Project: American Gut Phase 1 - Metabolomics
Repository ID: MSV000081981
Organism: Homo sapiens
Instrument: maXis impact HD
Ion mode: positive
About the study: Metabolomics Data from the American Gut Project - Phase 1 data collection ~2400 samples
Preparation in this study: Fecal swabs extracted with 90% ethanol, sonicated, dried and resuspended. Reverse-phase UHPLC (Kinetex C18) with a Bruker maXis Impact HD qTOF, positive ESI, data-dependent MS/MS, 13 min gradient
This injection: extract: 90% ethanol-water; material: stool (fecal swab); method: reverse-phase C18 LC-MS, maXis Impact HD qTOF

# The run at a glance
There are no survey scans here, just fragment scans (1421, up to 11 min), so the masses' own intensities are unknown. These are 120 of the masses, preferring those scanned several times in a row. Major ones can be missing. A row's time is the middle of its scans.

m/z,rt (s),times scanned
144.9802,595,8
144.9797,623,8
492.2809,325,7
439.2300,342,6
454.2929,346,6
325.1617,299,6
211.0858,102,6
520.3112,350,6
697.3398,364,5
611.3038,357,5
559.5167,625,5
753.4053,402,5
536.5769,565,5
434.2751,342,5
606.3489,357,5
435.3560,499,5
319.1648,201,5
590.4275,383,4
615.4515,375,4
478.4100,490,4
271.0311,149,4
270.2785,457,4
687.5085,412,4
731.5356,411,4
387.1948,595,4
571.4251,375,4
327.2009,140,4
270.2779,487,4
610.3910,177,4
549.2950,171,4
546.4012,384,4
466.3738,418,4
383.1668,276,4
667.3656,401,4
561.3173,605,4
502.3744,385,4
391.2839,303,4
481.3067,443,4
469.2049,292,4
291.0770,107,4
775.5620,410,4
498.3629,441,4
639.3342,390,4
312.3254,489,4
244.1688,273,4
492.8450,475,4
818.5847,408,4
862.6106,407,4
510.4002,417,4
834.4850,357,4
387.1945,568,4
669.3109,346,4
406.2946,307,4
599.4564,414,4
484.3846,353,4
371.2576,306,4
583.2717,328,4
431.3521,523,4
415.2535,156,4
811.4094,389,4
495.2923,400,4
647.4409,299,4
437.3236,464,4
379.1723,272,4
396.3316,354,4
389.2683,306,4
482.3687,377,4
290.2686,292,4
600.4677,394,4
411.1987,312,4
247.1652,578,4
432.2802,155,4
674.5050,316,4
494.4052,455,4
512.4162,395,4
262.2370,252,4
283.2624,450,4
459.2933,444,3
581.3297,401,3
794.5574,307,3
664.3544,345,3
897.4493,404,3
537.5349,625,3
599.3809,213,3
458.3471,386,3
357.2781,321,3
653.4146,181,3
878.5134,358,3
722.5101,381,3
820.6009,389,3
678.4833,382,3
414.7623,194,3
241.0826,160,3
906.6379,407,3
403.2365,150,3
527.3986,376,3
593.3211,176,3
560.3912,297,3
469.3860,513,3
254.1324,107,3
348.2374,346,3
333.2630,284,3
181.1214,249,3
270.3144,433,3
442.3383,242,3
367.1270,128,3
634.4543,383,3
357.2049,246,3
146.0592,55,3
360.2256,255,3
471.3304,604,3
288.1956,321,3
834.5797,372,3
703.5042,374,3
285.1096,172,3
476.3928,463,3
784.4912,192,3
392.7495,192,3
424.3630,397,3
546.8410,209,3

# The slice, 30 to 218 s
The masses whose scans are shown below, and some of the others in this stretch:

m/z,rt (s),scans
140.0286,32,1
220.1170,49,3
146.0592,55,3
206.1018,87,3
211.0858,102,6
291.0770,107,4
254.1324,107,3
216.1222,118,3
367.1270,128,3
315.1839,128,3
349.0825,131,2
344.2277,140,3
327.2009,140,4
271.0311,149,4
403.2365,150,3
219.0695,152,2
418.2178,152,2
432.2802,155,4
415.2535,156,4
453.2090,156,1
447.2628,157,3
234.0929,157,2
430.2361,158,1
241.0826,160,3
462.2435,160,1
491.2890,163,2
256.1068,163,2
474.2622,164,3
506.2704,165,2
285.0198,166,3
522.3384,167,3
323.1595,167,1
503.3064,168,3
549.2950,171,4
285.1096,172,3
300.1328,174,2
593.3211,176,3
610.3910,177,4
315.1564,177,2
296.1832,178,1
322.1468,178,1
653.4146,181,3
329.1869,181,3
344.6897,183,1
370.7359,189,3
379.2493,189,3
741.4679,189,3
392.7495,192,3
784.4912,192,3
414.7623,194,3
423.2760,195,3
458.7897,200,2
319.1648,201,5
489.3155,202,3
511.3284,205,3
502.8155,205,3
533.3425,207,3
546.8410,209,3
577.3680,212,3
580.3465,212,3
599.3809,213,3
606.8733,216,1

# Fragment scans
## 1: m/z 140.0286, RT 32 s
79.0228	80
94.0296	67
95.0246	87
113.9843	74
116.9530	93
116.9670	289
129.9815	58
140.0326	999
Likely inorganic or metal-containing ion. Confidence 0.65.

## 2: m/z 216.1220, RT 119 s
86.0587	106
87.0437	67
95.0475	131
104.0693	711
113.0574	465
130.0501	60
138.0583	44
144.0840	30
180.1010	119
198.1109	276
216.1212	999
Composition C10H18NO4+; not identified further. This scan alone may not settle the call.

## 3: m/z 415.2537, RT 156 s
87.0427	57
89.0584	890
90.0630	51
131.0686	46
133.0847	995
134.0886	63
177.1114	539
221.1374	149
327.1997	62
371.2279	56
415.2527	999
Putatively Nonaethylene glycol (C18H38O10, [M+H]+): OCCOCCOCCOCCOCCOCCOCCOCCOCCO.
Fragment ions: 415.2527: C18H39O10+ (precursor); 371.2279: C16H35O9+; 327.1997: C14H31O8+ from *OCCOCCOCCOCCOCCOCCOCCO; 221.1374: C10H21O5+ from *CCOCCOCCOCCOCCO; 177.1114: C8H17O4+ from *CCOCCOCCOCCO; 133.0847: C6H13O3+ from *CCOCCOCCO

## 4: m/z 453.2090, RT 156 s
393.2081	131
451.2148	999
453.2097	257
Elutes with scan 3, and the two masses fit one molecule, C18H38O10, as [M+H]+ there and [M+K]+ here. So this ion is probably C18H38KO10+.

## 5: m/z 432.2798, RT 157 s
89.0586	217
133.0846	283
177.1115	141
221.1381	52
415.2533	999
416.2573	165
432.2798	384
Appears at about the same time as scan 3, and together they fit one molecule, C18H38O10, as [M+H]+ there and [M+NH4]+ here. Likely Nonaethylene glycol, OCCOCCOCCOCCOCCOCCOCCOCCOCCO (C18H38O10, [M+NH4]+). Confidence 0.87.
Chance of each structure for C18H38O10 [M+NH4]+: 0.87 Nonaethylene glycol, OCCOCCOCCOCCOCCOCCOCCOCCOCCO; 0.13 other
Fragment ions: 432.2798: C18H42NO10+ (precursor); 415.2533: C18H39O10+; 221.1381: C10H21O5+ from *CCOCCOCCOCCOCCO; 177.1115: C8H17O4+ from *CCOCCOCCOCCO; 89.0586: C4H9O2+ from *CCOCCO

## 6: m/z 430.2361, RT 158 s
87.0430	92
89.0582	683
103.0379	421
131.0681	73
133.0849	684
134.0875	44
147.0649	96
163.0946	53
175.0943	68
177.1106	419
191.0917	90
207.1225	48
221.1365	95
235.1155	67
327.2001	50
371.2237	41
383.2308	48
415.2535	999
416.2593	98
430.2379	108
Fragments with one fitting formula: 103.0379 C4H7O3+, 87.0430 C4H7O2+.

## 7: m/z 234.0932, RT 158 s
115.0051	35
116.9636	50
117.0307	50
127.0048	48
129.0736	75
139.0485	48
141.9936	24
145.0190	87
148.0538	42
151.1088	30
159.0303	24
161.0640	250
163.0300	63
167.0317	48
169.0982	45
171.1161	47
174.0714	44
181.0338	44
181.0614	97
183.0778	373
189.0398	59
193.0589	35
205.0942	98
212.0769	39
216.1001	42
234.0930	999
Neutral losses: C2H4O2 to 174.0714. Fragments with one fitting formula: 171.1161 C13H15+.

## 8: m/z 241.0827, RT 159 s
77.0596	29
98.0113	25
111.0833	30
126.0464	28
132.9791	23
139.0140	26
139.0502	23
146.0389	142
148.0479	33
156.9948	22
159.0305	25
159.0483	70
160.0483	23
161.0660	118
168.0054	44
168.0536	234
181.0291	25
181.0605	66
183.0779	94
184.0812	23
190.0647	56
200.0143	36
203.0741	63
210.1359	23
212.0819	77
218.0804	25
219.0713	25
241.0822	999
Neutral losses: C2H4O2 to 181.0605. Fragments with one fitting formula: 77.0596 C3H9O2+.

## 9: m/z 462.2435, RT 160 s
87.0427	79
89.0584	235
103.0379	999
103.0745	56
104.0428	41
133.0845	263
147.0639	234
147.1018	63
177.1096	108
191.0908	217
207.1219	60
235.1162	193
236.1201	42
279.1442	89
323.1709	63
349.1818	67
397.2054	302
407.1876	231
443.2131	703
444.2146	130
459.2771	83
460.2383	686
Fragments with one fitting formula: 147.1018 C7H15O3+, 103.0379 C4H7O3+.

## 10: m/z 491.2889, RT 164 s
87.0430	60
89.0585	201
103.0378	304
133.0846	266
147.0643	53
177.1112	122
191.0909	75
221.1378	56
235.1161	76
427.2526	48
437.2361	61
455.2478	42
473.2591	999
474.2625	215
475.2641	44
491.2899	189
Tentative composition C28H44O5P+. The call may need more than this one scan.

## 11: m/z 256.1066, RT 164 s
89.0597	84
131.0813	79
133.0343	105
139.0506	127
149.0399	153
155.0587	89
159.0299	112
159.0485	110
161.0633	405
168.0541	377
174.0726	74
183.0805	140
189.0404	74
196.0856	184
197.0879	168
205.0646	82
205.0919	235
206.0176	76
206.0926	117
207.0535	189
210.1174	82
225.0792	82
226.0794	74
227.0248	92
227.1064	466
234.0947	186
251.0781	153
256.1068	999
Neutral losses: C2H4O2 to 196.0856. Fragments with one fitting formula: 131.0813 C5H11N2O2+, 89.0597 C4H9O2+. Often a marker: 89.0597 (polyethylene glycol unit); isomers are possible.

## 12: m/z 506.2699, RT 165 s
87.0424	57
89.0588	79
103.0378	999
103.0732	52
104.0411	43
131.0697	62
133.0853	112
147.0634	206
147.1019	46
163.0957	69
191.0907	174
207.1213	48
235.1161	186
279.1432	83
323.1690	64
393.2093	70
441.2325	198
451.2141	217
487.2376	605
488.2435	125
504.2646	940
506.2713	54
Fragments with one fitting formula: 103.0378 C4H7O3+, 89.0588 C4H9O2+.

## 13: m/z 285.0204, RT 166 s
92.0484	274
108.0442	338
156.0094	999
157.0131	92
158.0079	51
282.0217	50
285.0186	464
Likely Sulfachloropyridazine, Nc1ccc(S(=O)(=O)Nc2ccc(Cl)nn2)cc1 (C10H9ClN4O2S, [M+H]+). Confidence 0.88. Likely class: Benzene and substituted derivatives.
Chance of each structure for C10H9ClN4O2S [M+H]+: 0.88 Sulfachloropyridazine, Nc1ccc(S(=O)(=O)Nc2ccc(Cl)nn2)cc1; 0.04 Sulfaclozine, Nc1ccc(S(=O)(=O)Nc2cncc(Cl)n2)cc1; 0.08 other
Fragment ions: 285.0186: C10H10ClN4O2S+ (precursor); 156.0094: C4H4N4OS+•; 108.0442: C6H6NO+; 92.0484: C6H6N+ from *c1ccc(N)cc1

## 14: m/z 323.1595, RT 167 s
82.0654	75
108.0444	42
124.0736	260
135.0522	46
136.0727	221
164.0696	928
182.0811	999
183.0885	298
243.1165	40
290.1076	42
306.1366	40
Tentative composition C16H23N2O5+. Confidence 0.51.
Fragment ions: 183.0885: C9H13NO3+•; 182.0811: C9H12NO3+; 164.0696: C9H10NO2+; 108.0444: C6H6NO+; 82.0654: C5H8N+

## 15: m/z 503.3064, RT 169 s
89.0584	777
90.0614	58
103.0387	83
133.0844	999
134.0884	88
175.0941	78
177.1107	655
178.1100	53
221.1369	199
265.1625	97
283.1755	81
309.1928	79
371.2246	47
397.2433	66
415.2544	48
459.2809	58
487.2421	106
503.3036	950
Composition C22H47O12+; not identified further. This scan alone may not settle the call.

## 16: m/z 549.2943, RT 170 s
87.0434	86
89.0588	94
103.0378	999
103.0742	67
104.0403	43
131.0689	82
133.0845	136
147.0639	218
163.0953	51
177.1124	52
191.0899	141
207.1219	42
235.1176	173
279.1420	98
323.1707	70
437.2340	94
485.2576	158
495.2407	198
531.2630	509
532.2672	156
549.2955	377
Fragments with one fitting formula: 103.0378 C4H7O3+, 89.0588 C4H9O2+, 87.0434 C4H7O2+.

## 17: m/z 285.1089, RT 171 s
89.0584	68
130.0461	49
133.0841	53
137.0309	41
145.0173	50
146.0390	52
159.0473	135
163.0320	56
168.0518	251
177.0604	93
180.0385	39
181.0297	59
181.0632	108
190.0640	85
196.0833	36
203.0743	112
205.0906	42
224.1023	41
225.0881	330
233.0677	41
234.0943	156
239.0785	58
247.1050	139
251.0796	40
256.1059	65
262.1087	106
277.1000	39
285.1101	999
Tentative composition C15H18NaO4+. This scan alone may not settle the call.

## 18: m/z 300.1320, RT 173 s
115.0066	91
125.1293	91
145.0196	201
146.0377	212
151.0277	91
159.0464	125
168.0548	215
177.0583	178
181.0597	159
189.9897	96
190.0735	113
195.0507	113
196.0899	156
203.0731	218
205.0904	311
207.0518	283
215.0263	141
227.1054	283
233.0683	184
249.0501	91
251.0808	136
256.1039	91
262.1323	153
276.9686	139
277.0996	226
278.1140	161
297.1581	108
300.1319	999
Fragments with one fitting formula: 168.0548 C10H6N3+.

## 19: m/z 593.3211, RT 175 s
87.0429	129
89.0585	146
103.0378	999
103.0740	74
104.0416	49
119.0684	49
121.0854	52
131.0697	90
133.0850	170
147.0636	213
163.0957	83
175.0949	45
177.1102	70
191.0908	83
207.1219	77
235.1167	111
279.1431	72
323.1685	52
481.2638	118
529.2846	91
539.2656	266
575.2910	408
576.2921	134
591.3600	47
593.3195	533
Fragments with one fitting formula: 121.0854 C5H13O3+, 103.0378 C4H7O3+.

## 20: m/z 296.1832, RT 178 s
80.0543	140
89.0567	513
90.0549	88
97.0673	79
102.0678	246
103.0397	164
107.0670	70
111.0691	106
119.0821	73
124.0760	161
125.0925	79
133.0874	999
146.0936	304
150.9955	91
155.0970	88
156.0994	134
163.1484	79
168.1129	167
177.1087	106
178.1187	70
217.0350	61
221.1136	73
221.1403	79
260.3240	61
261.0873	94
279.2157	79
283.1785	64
Fragments with one fitting formula: 103.0397 C4H7O3+, 90.0549 C3H8NO2+.

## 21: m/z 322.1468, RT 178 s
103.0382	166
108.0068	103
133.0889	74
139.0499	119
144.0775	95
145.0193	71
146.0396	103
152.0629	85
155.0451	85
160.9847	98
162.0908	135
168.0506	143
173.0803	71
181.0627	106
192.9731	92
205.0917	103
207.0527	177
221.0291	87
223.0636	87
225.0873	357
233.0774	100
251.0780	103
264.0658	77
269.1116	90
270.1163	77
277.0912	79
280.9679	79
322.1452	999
Fragments with one fitting formula: 139.0499 C6H7N2O2+, 103.0382 C4H7O3+.

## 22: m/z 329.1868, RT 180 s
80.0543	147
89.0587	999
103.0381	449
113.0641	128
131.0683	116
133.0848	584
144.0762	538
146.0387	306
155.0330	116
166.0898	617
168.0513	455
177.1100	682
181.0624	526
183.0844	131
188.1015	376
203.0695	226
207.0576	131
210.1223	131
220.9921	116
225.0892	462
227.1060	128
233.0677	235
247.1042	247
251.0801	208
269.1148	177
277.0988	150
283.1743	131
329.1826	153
Fragments with one fitting formula: 103.0381 C4H7O3+, 89.0587 C4H9O2+. Often a marker: 89.0587 (polyethylene glycol unit); isomers are possible.

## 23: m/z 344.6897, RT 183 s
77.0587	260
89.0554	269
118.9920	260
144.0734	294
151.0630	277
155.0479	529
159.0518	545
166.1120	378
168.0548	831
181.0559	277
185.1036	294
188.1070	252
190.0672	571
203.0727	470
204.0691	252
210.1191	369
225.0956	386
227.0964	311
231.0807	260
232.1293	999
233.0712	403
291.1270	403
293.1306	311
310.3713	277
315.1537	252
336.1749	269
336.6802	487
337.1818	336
Fragments with one fitting formula: 77.0587 C3H9O2+.

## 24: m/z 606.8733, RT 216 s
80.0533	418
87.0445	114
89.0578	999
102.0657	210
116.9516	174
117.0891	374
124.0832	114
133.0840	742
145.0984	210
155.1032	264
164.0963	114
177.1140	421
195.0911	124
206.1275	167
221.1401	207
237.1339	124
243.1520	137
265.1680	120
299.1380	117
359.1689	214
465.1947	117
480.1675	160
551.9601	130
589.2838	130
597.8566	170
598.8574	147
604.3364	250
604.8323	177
Fragments with one fitting formula: 102.0657 C3H8N3O+, 87.0445 C4H7O2+.

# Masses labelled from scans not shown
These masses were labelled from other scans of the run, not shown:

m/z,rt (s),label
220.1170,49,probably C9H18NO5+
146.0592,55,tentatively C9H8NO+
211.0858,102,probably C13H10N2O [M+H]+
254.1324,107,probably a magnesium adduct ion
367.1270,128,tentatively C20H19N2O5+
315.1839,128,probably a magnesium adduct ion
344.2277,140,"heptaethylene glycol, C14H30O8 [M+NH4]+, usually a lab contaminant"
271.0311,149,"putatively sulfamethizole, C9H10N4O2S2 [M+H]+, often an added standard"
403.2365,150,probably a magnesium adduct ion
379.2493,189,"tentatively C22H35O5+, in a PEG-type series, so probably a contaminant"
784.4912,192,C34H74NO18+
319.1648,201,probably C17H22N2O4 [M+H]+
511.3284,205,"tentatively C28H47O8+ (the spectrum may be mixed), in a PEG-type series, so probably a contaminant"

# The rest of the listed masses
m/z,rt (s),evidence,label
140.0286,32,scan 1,probably an inorganic or metal-containing ion
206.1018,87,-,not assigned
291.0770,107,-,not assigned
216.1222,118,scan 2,probably C10H18NO4+
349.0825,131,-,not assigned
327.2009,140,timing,"probably [M+H]+ of the molecule that gives 344.2277 (heptaethylene glycol), usually a lab contaminant"
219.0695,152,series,"likely an ethoxylated polymer, one of a series with steps of C2H4O"
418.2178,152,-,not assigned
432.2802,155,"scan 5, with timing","probably [M+NH4]+ of the molecule that gives 415.2535 (putatively Nonaethylene glycol), usually a lab contaminant"
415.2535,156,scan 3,"putatively Nonaethylene glycol, C18H38O10 [M+H]+, usually a lab contaminant"
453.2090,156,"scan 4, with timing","probably [M+K]+ of the molecule that gives 415.2535 (putatively Nonaethylene glycol), usually a lab contaminant"
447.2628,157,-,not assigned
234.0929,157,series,"likely an ethoxylated polymer, one of a series with steps of C2H4O"
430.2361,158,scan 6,not assigned
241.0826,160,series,"likely an ethoxylated polymer, one of a series with steps of C2H4O"
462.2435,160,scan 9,not assigned
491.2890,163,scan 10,tentatively C28H44O5P+
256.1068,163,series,"likely an ethoxylated polymer, one of a series with steps of C2H4O"
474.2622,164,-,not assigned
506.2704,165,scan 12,not assigned
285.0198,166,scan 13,"likely Sulfachloropyridazine, C10H9ClN4O2S [M+H]+, often an added standard"
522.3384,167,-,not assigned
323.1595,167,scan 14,tentatively C16H23N2O5+
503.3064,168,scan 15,probably C22H47O12+
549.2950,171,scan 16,not assigned
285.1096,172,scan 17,"tentatively C15H18NaO4+, in a PEG-type series, so probably a contaminant"
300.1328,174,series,"likely an ethoxylated polymer, one of a series with steps of C2H4O"
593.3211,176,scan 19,not assigned
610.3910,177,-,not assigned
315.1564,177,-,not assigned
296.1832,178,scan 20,not assigned
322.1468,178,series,"likely an ethoxylated polymer, one of a series with steps of C2H4O"
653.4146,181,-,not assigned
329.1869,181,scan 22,not assigned
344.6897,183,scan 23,not assigned
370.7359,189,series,"likely an ethoxylated polymer, one of a series with steps of C2H4O"
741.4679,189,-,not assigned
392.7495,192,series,"likely an ethoxylated polymer, one of a series with steps of C2H4O"
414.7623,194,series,"likely an ethoxylated polymer, one of a series with steps of C2H4O"
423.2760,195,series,"likely an ethoxylated polymer, one of a series with steps of C2H4O"
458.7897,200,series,"likely an ethoxylated polymer, one of a series with steps of C2H4O"
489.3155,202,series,"likely an ethoxylated polymer, one of a series with steps of C2H4O"
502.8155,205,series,"likely an ethoxylated polymer, one of a series with steps of C2H4O"
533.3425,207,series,"likely an ethoxylated polymer, one of a series with steps of C2H4O"
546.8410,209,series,"likely an ethoxylated polymer, one of a series with steps of C2H4O"
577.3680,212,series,"likely an ethoxylated polymer, one of a series with steps of C2H4O"
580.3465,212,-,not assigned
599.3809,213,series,"likely an ethoxylated polymer, one of a series with steps of C2H4O"
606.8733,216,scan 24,not assigned

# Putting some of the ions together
- At 140 s, 2 masses probably come from one molecule, heptaethylene glycol (C14H30O8), usually a lab contaminant: 344.2277 [M+NH4]+ and 327.2009 [M+H]+.
- At 156 s, 3 masses probably come from one molecule, putatively Nonaethylene glycol (C18H38O10), usually a lab contaminant: 415.2535 [M+H]+, 432.2802 [M+NH4]+ and 453.2090 [M+K]+.